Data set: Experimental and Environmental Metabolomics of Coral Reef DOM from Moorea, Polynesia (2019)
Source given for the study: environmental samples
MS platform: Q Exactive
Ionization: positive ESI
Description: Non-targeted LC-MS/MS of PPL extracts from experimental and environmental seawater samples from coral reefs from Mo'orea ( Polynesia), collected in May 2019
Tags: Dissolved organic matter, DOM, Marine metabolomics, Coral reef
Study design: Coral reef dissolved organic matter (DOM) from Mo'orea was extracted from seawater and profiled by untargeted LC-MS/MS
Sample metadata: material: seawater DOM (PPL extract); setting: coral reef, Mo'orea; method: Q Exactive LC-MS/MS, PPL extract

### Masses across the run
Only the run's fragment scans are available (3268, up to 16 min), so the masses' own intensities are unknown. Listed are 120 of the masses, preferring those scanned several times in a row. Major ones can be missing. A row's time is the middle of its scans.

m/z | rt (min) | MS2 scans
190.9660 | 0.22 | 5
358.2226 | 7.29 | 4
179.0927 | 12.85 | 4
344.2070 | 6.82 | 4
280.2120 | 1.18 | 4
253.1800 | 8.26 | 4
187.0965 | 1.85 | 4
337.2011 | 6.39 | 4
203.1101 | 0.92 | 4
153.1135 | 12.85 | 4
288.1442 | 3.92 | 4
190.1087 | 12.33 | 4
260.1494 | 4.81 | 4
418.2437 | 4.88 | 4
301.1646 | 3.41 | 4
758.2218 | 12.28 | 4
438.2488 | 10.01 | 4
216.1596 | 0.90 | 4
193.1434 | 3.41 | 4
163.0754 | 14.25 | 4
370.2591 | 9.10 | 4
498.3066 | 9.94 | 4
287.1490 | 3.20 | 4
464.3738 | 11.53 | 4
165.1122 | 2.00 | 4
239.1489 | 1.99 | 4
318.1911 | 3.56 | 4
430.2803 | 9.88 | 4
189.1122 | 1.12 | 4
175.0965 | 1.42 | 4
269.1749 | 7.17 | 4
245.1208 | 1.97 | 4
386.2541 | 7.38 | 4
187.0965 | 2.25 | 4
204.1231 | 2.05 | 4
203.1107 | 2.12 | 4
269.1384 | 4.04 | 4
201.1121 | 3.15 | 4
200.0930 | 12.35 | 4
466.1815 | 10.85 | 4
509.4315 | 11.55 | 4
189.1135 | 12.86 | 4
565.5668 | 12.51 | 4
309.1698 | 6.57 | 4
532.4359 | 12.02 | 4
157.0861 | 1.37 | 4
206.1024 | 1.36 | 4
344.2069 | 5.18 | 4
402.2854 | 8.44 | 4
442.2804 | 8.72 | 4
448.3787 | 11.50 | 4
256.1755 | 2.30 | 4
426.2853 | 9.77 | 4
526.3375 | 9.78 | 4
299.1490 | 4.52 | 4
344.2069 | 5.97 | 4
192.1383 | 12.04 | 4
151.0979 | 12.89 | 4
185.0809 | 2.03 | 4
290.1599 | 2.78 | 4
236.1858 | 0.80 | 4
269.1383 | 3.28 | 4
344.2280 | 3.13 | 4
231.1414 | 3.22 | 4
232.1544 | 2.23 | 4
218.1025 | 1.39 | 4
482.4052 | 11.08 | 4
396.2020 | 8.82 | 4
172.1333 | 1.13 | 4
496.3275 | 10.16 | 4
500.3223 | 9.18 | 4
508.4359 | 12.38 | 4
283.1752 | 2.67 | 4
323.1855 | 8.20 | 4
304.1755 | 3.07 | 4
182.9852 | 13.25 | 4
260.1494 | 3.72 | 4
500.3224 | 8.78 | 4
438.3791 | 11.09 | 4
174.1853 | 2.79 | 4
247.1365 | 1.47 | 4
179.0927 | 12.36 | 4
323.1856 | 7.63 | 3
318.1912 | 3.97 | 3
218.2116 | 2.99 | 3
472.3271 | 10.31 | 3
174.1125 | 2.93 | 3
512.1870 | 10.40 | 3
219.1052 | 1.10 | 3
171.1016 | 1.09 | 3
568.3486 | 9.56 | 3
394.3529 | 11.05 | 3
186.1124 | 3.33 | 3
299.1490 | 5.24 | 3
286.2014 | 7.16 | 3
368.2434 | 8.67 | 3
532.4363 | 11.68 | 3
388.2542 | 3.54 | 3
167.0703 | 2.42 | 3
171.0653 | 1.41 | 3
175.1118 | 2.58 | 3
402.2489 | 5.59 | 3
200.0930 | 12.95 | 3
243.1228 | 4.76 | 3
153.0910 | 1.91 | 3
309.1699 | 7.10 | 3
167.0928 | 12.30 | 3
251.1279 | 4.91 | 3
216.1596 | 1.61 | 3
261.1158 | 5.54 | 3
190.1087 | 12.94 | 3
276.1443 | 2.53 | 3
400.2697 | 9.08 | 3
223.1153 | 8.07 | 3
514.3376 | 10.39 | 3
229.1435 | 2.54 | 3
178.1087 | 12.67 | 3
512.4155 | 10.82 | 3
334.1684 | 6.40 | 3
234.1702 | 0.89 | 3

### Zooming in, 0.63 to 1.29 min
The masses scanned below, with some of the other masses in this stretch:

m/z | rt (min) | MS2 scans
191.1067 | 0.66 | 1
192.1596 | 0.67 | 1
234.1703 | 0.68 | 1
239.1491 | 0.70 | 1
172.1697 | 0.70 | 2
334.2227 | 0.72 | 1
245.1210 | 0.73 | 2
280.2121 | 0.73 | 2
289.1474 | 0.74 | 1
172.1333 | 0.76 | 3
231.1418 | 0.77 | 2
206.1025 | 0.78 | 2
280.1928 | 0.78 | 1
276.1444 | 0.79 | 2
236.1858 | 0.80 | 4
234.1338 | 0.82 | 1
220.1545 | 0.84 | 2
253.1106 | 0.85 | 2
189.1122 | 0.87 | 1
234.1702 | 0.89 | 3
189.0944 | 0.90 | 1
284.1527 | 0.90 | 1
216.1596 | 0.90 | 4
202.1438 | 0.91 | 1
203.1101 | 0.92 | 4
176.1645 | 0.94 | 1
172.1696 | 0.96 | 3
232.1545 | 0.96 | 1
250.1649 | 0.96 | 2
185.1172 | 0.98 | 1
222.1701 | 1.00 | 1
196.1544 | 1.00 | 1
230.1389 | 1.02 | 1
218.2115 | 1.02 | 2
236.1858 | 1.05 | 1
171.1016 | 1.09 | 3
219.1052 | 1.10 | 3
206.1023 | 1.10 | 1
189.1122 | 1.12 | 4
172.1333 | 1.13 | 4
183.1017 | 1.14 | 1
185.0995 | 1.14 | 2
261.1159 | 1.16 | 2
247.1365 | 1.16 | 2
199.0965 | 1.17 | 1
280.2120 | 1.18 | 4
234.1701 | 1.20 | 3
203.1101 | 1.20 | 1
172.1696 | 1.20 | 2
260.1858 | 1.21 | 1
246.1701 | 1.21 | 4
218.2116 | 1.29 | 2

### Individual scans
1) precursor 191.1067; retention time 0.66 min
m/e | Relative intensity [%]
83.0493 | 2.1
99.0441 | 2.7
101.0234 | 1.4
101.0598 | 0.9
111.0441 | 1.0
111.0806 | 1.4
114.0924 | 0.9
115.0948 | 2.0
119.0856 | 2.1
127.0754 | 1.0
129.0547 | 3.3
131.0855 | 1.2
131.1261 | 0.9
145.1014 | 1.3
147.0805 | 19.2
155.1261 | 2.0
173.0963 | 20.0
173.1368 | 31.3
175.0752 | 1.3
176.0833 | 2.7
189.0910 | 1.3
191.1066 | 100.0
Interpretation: C12H15O2+; most likely C12H14O2 as [M+H]+. No structure assigned.
Peak formulas, by exact mass: 191.1066: C12H15O2+ (precursor); 173.0963: C12H13O+ loss of H2O; 147.0805: C10H11O+ loss of C2H4O; 145.1014: C11H13+ loss of CH2O2; 119.0856: C9H11+ loss of C3H4O2; 111.0806: C7H11O+ loss of C5H4O; 99.0441: C5H7O2+ loss of C7H8; 83.0493: C5H7O+

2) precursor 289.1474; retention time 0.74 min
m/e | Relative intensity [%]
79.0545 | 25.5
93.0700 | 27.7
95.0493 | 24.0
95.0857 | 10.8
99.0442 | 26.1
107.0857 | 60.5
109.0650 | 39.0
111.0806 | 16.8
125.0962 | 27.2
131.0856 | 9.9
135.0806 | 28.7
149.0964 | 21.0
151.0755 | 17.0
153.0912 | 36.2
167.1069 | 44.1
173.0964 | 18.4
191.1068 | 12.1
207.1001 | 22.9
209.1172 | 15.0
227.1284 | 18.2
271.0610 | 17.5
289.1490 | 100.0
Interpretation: By mass alone: 131.0856 C10H11+, 111.0806 C7H11O+, 109.0650 C7H9O+, 107.0857 C8H11+, 99.0442 C5H7O2+, 95.0857 C7H11+, 95.0493 C6H7O+, 93.0700 C7H9+, 79.0545 C6H7+. Candidate ion formulas, none certain: C14H25O4S+, score 0.40. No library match.

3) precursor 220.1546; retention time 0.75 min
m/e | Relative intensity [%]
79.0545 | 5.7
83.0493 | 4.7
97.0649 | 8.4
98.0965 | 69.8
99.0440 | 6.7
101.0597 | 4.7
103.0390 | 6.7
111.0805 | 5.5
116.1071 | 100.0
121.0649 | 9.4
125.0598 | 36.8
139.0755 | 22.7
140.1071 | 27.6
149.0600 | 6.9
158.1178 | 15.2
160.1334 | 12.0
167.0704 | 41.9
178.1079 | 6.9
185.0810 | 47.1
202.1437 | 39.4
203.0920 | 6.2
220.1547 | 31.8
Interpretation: Ion formula probably C10H22NO4+.
Peak formulas, by exact mass: 220.1547: C10H22NO4+ (precursor); 202.1437: C10H20NO3+ loss of H2O; 178.1079: C7H16NO4+ loss of C3H6; 160.1334: C8H18NO2+ loss of C2H4O2; 158.1178: C8H16NO2+ loss of C2H6O2; 140.1071: C8H14NO+; 139.0755: C8H11O2+; 116.1071: C6H14NO+; 111.0805: C7H11O+; 103.0390: C4H7O3+; 101.0597: C5H9O2+; 99.0440: C5H7O2+; 98.0965: C6H12N+; 97.0649: C6H9O+; 83.0493: C5H7O+; 79.0545: C6H7+

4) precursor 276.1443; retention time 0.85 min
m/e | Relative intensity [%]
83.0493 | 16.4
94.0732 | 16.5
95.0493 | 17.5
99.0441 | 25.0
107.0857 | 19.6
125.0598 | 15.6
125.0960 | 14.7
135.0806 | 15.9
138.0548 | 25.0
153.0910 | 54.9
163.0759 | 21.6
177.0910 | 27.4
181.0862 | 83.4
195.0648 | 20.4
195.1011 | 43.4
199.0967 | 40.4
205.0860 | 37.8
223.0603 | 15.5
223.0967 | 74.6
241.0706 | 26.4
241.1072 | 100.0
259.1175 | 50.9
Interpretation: Composition C12H22NO6+; not identified further.
Peak formulas, by exact mass: 259.1175: C12H19O6+ loss of NH3; 241.1072: C12H17O5+ loss of H2O + NH3; 223.0967: C12H15O4+ loss of 2 H2O + NH3; 205.0860: C12H13O3+; 199.0967: C10H15O4+ loss of C2H7NO2; 195.1011: C11H15O3+; 195.0648: C10H11O4+; 181.0862: C10H13O3+; 177.0910: C11H13O2+; 163.0759: C10H11O2+; 107.0857: C8H11+; 99.0441: C5H7O2+; 95.0493: C6H7O+; 83.0493: C5H7O+

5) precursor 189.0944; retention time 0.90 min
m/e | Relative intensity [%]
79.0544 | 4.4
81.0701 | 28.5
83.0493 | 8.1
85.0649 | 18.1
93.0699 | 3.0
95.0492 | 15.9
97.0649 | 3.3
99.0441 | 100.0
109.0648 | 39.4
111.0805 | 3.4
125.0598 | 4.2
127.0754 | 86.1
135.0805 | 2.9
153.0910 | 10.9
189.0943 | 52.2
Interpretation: Ion formula probably C9H17O2S+.
Peak formulas, by exact mass: 189.0943: C9H17O2S+ (precursor); 109.0648: C7H9O+; 99.0441: C5H7O2+ loss of C4H10S; 95.0492: C6H7O+; 85.0649: C5H9O+; 83.0493: C5H7O+; 81.0701: C6H9+; 79.0544: C6H7+

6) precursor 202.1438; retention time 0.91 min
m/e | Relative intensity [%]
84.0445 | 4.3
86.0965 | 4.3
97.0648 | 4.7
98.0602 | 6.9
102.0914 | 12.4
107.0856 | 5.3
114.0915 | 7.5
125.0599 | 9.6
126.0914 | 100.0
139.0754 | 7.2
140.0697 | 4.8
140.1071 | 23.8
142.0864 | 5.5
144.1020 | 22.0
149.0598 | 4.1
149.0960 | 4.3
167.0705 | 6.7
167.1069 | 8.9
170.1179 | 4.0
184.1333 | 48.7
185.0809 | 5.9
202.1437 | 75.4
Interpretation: Composition C10H20NO3+; not identified further.
Peak formulas, by exact mass: 202.1437: C10H20NO3+ (precursor); 184.1333: C10H18NO2+ loss of H2O; 170.1179: C9H16NO2+ loss of CH4O; 139.0754: C8H11O2+; 107.0856: C8H11+; 97.0648: C6H9O+

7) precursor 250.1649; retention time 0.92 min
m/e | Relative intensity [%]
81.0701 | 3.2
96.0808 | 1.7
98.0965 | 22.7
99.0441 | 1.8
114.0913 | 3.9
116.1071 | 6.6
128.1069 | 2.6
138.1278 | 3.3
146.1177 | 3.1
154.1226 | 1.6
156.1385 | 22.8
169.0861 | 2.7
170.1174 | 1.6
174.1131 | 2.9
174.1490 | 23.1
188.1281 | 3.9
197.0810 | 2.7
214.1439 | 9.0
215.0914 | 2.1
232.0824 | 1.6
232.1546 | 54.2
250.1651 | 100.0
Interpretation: C11H24NO5+; most likely C11H23NO5 as [M+H]+. No structure assigned.
Peak formulas, by exact mass: 250.1651: C11H24NO5+ (precursor); 232.1546: C11H22NO4+ loss of H2O; 214.1439: C11H20NO3+ loss of 2 H2O; 188.1281: C9H18NO3+ loss of C2H6O2; 174.1490: C9H20NO2+ loss of C2H4O3; 174.1131: C8H16NO3+ loss of C3H8O2; 169.0861: C9H13O3+; 156.1385: C9H18NO+ loss of C2H6O4; 146.1177: C7H16NO2+; 138.1278: C9H16N+; 128.1069: C7H14NO+; 116.1071: C6H14NO+; 114.0913: C6H12NO+; 98.0965: C6H12N+; 81.0701: C6H9+

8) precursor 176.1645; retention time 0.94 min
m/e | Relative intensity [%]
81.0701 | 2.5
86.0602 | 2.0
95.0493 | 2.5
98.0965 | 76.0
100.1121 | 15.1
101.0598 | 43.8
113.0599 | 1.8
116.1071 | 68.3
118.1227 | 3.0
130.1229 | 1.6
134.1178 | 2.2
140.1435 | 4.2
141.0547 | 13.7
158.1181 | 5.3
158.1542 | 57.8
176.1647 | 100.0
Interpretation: C9H22NO2+; most likely C9H21NO2 as [M+H]+. No structure assigned.
Possible structures for C9H21NO2 [M+H]+ (probability): 1-[2-hydroxypropyl(propyl)amino]propan-2-ol, CCCN(CC(C)O)CC(C)O 0.13; none of these 0.87
Peak formulas, by exact mass: 176.1647: C9H22NO2+ (precursor); 158.1542: C9H20NO+ loss of H2O; 140.1435: C9H18N+ loss of 2 H2O; 116.1071: C6H14NO+ loss of C3H8O; 100.1121: C6H14N+ loss of C3H8O2; 98.0965: C6H12N+

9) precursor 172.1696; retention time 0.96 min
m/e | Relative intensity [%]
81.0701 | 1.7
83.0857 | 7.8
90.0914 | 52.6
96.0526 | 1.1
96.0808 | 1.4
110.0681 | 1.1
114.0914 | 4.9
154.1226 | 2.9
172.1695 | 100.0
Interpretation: C10H22NO+; most likely C10H21NO as [M+H]+. No structure assigned.
Peak formulas, by exact mass: 172.1695: C10H22NO+ (precursor); 114.0914: C6H12NO+ loss of C4H10; 90.0914: C4H12NO+ loss of C6H10; 83.0857: C6H11+ loss of C4H11NO

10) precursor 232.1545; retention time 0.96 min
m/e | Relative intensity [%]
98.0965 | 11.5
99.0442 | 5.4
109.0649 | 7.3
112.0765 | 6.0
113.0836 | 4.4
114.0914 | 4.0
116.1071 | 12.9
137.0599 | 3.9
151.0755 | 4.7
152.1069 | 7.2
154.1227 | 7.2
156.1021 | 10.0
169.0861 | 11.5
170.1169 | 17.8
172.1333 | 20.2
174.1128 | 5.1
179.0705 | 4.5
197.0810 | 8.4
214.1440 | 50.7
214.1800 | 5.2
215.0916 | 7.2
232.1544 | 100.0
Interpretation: Comes out with scan 7, and together they fit one molecule, C11H23NO5, as [M+H]+ there and [M+H-H2O]+ here. That would make the ion C11H22NO4+.
Peak formulas, by exact mass: 232.1544: C11H22NO4+ (precursor); 214.1440: C11H20NO3+ loss of H2O; 174.1128: C8H16NO3+ loss of C3H6O; 172.1333: C9H18NO2+ loss of C2H4O2; 170.1169: C9H16NO2+ loss of C2H6O2; 169.0861: C9H13O3+; 156.1021: C8H14NO2+ loss of C3H8O2; 154.1227: C9H16NO+ loss of C2H6O3; 152.1069: C9H14NO+; 151.0755: C9H11O2+; 137.0599: C8H9O2+; 116.1071: C6H14NO+; 114.0914: C6H12NO+; 112.0765: C6H10NO+; 109.0649: C7H9O+; 99.0442: C5H7O2+; 98.0965: C6H12N+

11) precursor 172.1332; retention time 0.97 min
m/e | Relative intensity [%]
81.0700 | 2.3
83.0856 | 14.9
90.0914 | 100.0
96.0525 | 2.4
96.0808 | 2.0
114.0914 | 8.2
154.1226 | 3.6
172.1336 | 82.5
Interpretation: Composition C9H18NO2+; not identified further.
Peak formulas, by exact mass: 172.1336: C9H18NO2+ (precursor); 114.0914: C6H12NO+ loss of C3H6O; 90.0914: C4H12NO+ loss of C5H6O; 83.0856: C6H11+ loss of C3H7NO2

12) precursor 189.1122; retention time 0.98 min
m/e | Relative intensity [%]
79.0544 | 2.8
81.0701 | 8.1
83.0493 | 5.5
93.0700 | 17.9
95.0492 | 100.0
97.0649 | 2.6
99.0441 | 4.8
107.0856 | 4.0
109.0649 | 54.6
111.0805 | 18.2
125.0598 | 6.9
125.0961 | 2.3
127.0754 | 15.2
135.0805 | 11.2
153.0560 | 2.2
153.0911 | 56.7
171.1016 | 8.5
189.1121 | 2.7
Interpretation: C9H17O4+; most likely C9H16O4 as [M+H]+. No structure assigned.
Peak formulas, by exact mass: 189.1121: C9H17O4+ (precursor); 171.1016: C9H15O3+ loss of H2O; 111.0805: C7H11O+ loss of C2H6O3; 109.0649: C7H9O+; 107.0856: C8H11+; 99.0441: C5H7O2+ loss of C4H10O2; 95.0492: C6H7O+; 93.0700: C7H9+; 83.0493: C5H7O+; 81.0701: C6H9+

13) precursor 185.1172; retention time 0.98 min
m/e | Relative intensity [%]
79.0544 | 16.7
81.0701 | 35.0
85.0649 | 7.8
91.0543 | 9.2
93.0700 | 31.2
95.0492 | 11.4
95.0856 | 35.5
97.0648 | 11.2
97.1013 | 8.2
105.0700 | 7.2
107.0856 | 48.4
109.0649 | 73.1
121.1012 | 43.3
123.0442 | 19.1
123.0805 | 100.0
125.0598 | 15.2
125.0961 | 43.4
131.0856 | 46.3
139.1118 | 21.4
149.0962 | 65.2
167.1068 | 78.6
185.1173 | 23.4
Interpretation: Composition C10H17O3+; not identified further.
Peak formulas, by exact mass: 185.1173: C10H17O3+ (precursor); 139.1118: C9H15O+ loss of CH2O2; 131.0856: C10H11+ loss of 3 H2O; 123.0442: C7H7O2+; 109.0649: C7H9O+ loss of C3H8O2; 107.0856: C8H11+ loss of C2H6O3; 105.0700: C8H9+; 97.1013: C7H13+ loss of C3H4O3; 97.0648: C6H9O+ loss of C4H8O2; 95.0856: C7H11+ loss of C3H6O3; 95.0492: C6H7O+ loss of C4H10O2; 93.0700: C7H9+ loss of C3H8O3; 91.0543: C7H7+; 85.0649: C5H9O+; 81.0701: C6H9+; 79.0544: C6H7+

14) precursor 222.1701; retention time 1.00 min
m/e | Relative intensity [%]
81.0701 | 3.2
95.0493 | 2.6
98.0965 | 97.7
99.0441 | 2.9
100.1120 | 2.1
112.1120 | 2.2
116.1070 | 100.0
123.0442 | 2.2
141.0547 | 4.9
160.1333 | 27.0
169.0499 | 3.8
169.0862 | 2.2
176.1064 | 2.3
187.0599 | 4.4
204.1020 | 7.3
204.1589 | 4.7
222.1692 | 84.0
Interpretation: C10H24NO4+; most likely C10H23NO4 as [M+H]+. No structure assigned.
Possible structures for C10H23NO4 [M+H]+ (probability): 2-[2-[ethyl-[2-(2-hydroxyethoxy)ethyl]amino]ethoxy]ethanol, CCN(CCOCCO)CCOCCO 0.10; CC(O)CN(CCOCCO)CC(C)O (in silico) 0.07; none of these 0.83
Peak formulas, by exact mass: 222.1692: C10H24NO4+ (precursor); 204.1589: C10H22NO3+ loss of H2O; 160.1333: C8H18NO2+ loss of C2H6O2; 116.1070: C6H14NO+; 98.0965: C6H12N+

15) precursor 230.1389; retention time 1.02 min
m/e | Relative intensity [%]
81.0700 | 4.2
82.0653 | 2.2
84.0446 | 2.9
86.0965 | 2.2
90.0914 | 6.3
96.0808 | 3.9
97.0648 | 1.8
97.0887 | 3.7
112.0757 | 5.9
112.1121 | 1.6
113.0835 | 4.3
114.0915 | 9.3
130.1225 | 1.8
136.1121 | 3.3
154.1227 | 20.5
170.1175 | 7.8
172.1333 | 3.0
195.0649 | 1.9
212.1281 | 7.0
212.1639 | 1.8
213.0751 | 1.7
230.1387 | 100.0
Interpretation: Composition C11H20NO4+; not identified further.
Peak formulas, by exact mass: 230.1387: C11H20NO4+ (precursor); 212.1281: C11H18NO3+ loss of H2O; 172.1333: C9H18NO2+ loss of C2H2O2; 170.1175: C9H16NO2+ loss of C2H4O2; 154.1227: C9H16NO+ loss of C2H4O3; 136.1121: C9H14N+ loss of C2H6O4; 130.1225: C7H16NO+; 114.0915: C6H12NO+; 112.1121: C7H14N+; 112.0757: C6H10NO+; 97.0648: C6H9O+; 96.0808: C6H10N+; 90.0914: C4H12NO+; 86.0965: C5H12N+; 84.0446: C4H6NO+; 82.0653: C5H8N+; 81.0700: C6H9+

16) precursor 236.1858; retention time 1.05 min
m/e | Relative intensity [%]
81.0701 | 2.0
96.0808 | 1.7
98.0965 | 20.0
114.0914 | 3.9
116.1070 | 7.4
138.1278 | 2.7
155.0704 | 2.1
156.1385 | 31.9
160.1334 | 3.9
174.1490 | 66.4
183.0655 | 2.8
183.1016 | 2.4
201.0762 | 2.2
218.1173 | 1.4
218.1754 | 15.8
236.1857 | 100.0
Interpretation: C11H26NO4+; most likely C11H25NO4 as [M+H]+. No structure assigned.
Possible structures for C11H25NO4 [M+H]+ (probability): CC(O)CN(CC(C)O)CC(C)OCCO 0.38; none of these 0.62
Peak formulas, by exact mass: 236.1857: C11H26NO4+ (precursor); 218.1754: C11H24NO3+ loss of H2O; 174.1490: C9H20NO2+ loss of C2H6O2; 160.1334: C8H18NO2+ loss of C3H8O2; 156.1385: C9H18NO+; 138.1278: C9H16N+; 116.1070: C6H14NO+; 114.0914: C6H12NO+; 98.0965: C6H12N+

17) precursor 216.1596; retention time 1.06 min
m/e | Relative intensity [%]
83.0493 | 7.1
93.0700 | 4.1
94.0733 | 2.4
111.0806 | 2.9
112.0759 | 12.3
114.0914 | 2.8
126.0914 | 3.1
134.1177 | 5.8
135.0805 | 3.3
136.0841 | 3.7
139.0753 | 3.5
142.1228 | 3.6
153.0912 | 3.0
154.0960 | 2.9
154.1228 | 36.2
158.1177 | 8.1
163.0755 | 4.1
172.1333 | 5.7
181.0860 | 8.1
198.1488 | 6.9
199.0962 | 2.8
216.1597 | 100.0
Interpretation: Composition C11H22NO3+; not identified further.
Peak formulas, by exact mass: 216.1597: C11H22NO3+ (precursor); 198.1488: C11H20NO2+ loss of H2O; 172.1333: C9H18NO2+ loss of C2H4O; 158.1177: C8H16NO2+ loss of C3H6O; 154.1228: C9H16NO+ loss of C2H6O2; 142.1228: C8H16NO+ loss of C3H6O2; 139.0753: C8H11O2+; 134.1177: C6H16NO2+ loss of C5H6O; 126.0914: C7H12NO+ loss of C4H10O2; 114.0914: C6H12NO+; 112.0759: C6H10NO+; 111.0806: C7H11O+; 93.0700: C7H9+; 83.0493: C5H7O+

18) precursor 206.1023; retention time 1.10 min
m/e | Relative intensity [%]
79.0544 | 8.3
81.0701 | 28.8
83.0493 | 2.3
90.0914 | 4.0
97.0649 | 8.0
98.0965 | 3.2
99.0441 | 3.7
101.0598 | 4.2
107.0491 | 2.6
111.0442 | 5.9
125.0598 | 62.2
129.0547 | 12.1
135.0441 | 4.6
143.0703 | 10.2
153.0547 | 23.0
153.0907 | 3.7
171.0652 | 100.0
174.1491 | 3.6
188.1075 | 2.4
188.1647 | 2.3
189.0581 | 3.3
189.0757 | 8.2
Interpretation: C8H16NO5+; most likely C8H12O5 as [M+NH4]+. No structure assigned.
Peak formulas, by exact mass: 189.0757: C8H13O5+ loss of NH3; 171.0652: C8H11O4+ loss of H2O + NH3; 153.0547: C8H9O3+ loss of 2 H2O + NH3; 143.0703: C7H11O3+ loss of CH5NO2; 135.0441: C8H7O2+; 129.0547: C6H9O3+ loss of C2H7NO2; 111.0442: C6H7O2+; 101.0598: C5H9O2+; 97.0649: C6H9O+; 81.0701: C6H9+; 79.0544: C6H7+

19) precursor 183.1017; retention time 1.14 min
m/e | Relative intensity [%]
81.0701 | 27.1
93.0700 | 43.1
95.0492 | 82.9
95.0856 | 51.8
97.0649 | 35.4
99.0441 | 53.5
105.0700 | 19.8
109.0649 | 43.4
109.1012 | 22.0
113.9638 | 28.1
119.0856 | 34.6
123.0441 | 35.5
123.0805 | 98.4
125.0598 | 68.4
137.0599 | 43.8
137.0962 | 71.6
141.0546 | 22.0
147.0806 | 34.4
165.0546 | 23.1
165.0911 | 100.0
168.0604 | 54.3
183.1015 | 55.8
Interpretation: Composition C10H15O3+; not identified further.
Peak formulas, by exact mass: 183.1015: C10H15O3+ (precursor); 147.0806: C10H11O+ loss of 2 H2O; 141.0546: C7H9O3+ loss of C3H6; 137.0599: C8H9O2+ loss of C2H6O; 123.0441: C7H7O2+ loss of C3H8O; 119.0856: C9H11+ loss of CH2O2 + H2O; 109.1012: C8H13+ loss of C2H2O3; 109.0649: C7H9O+ loss of C3H6O2; 105.0700: C8H9+ loss of C2H6O3; 99.0441: C5H7O2+ loss of C5H8O; 97.0649: C6H9O+ loss of C4H6O2; 95.0856: C7H11+ loss of C3H4O3; 95.0492: C6H7O+ loss of C4H8O2; 93.0700: C7H9+ loss of C3H6O3; 81.0701: C6H9+

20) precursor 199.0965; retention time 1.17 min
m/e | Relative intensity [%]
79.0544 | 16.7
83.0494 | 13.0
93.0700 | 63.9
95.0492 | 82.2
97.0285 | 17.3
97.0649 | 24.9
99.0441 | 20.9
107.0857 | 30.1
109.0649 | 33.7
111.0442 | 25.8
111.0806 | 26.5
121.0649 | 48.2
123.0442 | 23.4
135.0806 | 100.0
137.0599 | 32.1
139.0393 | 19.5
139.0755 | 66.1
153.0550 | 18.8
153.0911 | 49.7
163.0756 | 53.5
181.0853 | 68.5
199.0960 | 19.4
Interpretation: Composition C10H15O4+; not identified further.
Peak formulas, by exact mass: 199.0960: C10H15O4+ (precursor); 181.0853: C10H13O3+ loss of H2O; 163.0756: C10H11O2+ loss of 2 H2O; 153.0550: C8H9O3+ loss of C2H6O; 139.0755: C8H11O2+ loss of C2H4O2; 139.0393: C7H7O3+ loss of C3H8O; 137.0599: C8H9O2+ loss of C2H6O2; 123.0442: C7H7O2+ loss of C3H8O2; 111.0806: C7H11O+ loss of C3H4O3; 111.0442: C6H7O2+ loss of C4H8O2; 109.0649: C7H9O+ loss of C3H6O3; 107.0857: C8H11+ loss of C2H4O4; 99.0441: C5H7O2+; 97.0649: C6H9O+; 97.0285: C5H5O2+; 95.0492: C6H7O+; 93.0700: C7H9+; 83.0494: C5H7O+; 79.0544: C6H7+

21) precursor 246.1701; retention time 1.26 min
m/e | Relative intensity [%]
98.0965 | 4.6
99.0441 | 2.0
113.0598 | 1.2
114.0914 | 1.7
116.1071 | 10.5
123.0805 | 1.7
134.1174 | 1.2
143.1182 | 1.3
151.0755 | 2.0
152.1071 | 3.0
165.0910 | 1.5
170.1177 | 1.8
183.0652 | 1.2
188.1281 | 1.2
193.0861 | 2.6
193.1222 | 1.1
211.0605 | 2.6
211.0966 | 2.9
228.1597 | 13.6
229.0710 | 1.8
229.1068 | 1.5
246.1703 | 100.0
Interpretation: Composition C12H24NO4+; not identified further.
Peak formulas, by exact mass: 246.1703: C12H24NO4+ (precursor); 228.1597: C12H22NO3+ loss of H2O; 193.1222: C12H17O2+ loss of 2 H2O + NH3; 188.1281: C9H18NO3+ loss of C3H6O; 170.1177: C9H16NO2+ loss of C3H8O2; 152.1071: C9H14NO+; 151.0755: C9H11O2+; 134.1174: C6H16NO2+; 116.1071: C6H14NO+; 114.0914: C6H12NO+; 113.0598: C6H9O2+; 99.0441: C5H7O2+; 98.0965: C6H12N+

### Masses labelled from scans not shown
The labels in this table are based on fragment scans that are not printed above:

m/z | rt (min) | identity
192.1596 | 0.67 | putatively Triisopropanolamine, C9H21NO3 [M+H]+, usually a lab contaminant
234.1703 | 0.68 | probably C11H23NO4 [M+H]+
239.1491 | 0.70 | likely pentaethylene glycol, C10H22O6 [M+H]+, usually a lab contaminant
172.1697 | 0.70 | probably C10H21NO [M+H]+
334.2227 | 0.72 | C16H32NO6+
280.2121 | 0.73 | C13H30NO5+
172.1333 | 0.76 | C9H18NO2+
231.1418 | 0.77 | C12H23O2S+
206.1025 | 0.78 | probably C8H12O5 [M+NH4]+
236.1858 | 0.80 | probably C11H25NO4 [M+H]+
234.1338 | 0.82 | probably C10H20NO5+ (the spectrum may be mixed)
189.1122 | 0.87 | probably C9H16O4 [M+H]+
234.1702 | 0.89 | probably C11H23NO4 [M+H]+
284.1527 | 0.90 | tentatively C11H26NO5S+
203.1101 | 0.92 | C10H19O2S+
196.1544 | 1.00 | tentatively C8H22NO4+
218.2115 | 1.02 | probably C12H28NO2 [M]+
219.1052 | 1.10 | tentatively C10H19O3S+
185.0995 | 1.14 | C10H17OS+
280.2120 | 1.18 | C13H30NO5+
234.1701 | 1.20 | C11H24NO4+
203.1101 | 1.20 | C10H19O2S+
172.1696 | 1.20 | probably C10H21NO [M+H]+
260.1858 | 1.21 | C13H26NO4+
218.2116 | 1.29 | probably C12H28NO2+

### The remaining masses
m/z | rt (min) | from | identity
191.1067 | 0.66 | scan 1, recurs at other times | probably C12H14O2 [M+H]+ (perhaps background, or a peak's tail)
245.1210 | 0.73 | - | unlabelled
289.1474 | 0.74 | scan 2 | unlabelled
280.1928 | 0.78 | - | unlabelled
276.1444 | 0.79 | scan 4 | C12H22NO6+
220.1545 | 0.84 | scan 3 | tentatively C10H22NO4+
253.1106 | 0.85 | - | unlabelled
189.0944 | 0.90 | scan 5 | tentatively C9H17O2S+
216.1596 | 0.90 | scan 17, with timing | probably [M+H-H2O]+ of the molecule that gives 234.1702 (C11H23NO4)
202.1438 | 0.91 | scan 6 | C10H20NO3+
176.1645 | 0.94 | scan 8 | probably C9H21NO2 [M+H]+
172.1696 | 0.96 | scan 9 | probably C10H21NO [M+H]+
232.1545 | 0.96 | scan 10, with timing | probably [M+H-H2O]+ of the molecule that gives 250.1649 (C11H23NO5)
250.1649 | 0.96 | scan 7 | probably C11H23NO5 [M+H]+
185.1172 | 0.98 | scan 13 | C10H17O3+
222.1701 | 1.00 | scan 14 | probably C10H23NO4 [M+H]+
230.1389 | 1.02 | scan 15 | C11H20NO4+
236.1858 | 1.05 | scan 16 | probably C11H25NO4 [M+H]+
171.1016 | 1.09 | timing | probably [M+H-H2O]+ of the molecule that gives 189.1122 (C9H16O4)
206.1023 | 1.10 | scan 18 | probably C8H12O5 [M+NH4]+
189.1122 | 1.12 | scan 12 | probably C9H16O4 [M+H]+
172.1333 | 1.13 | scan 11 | C9H18NO2+
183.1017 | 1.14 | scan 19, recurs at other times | C10H15O3+ (perhaps background, or a peak's tail)
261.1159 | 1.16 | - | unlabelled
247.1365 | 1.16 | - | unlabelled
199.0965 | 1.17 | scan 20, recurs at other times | C10H15O4+ (perhaps background, or a peak's tail)
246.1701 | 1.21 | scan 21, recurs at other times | C12H24NO4+ (perhaps background, or a peak's tail)

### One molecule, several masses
- At 0.89 min, 2 masses probably come from one molecule, C11H23NO4: 234.1702 [M+H]+ and 216.1596 [M+H-H2O]+.
- At 0.96 min, 2 masses probably come from one molecule, C11H23NO5: 250.1649 [M+H]+ and 232.1545 [M+H-H2O]+.
- At 1.12 min, 2 masses probably come from one molecule, C9H16O4: 189.1122 [M+H]+ and 171.1016 [M+H-H2O]+.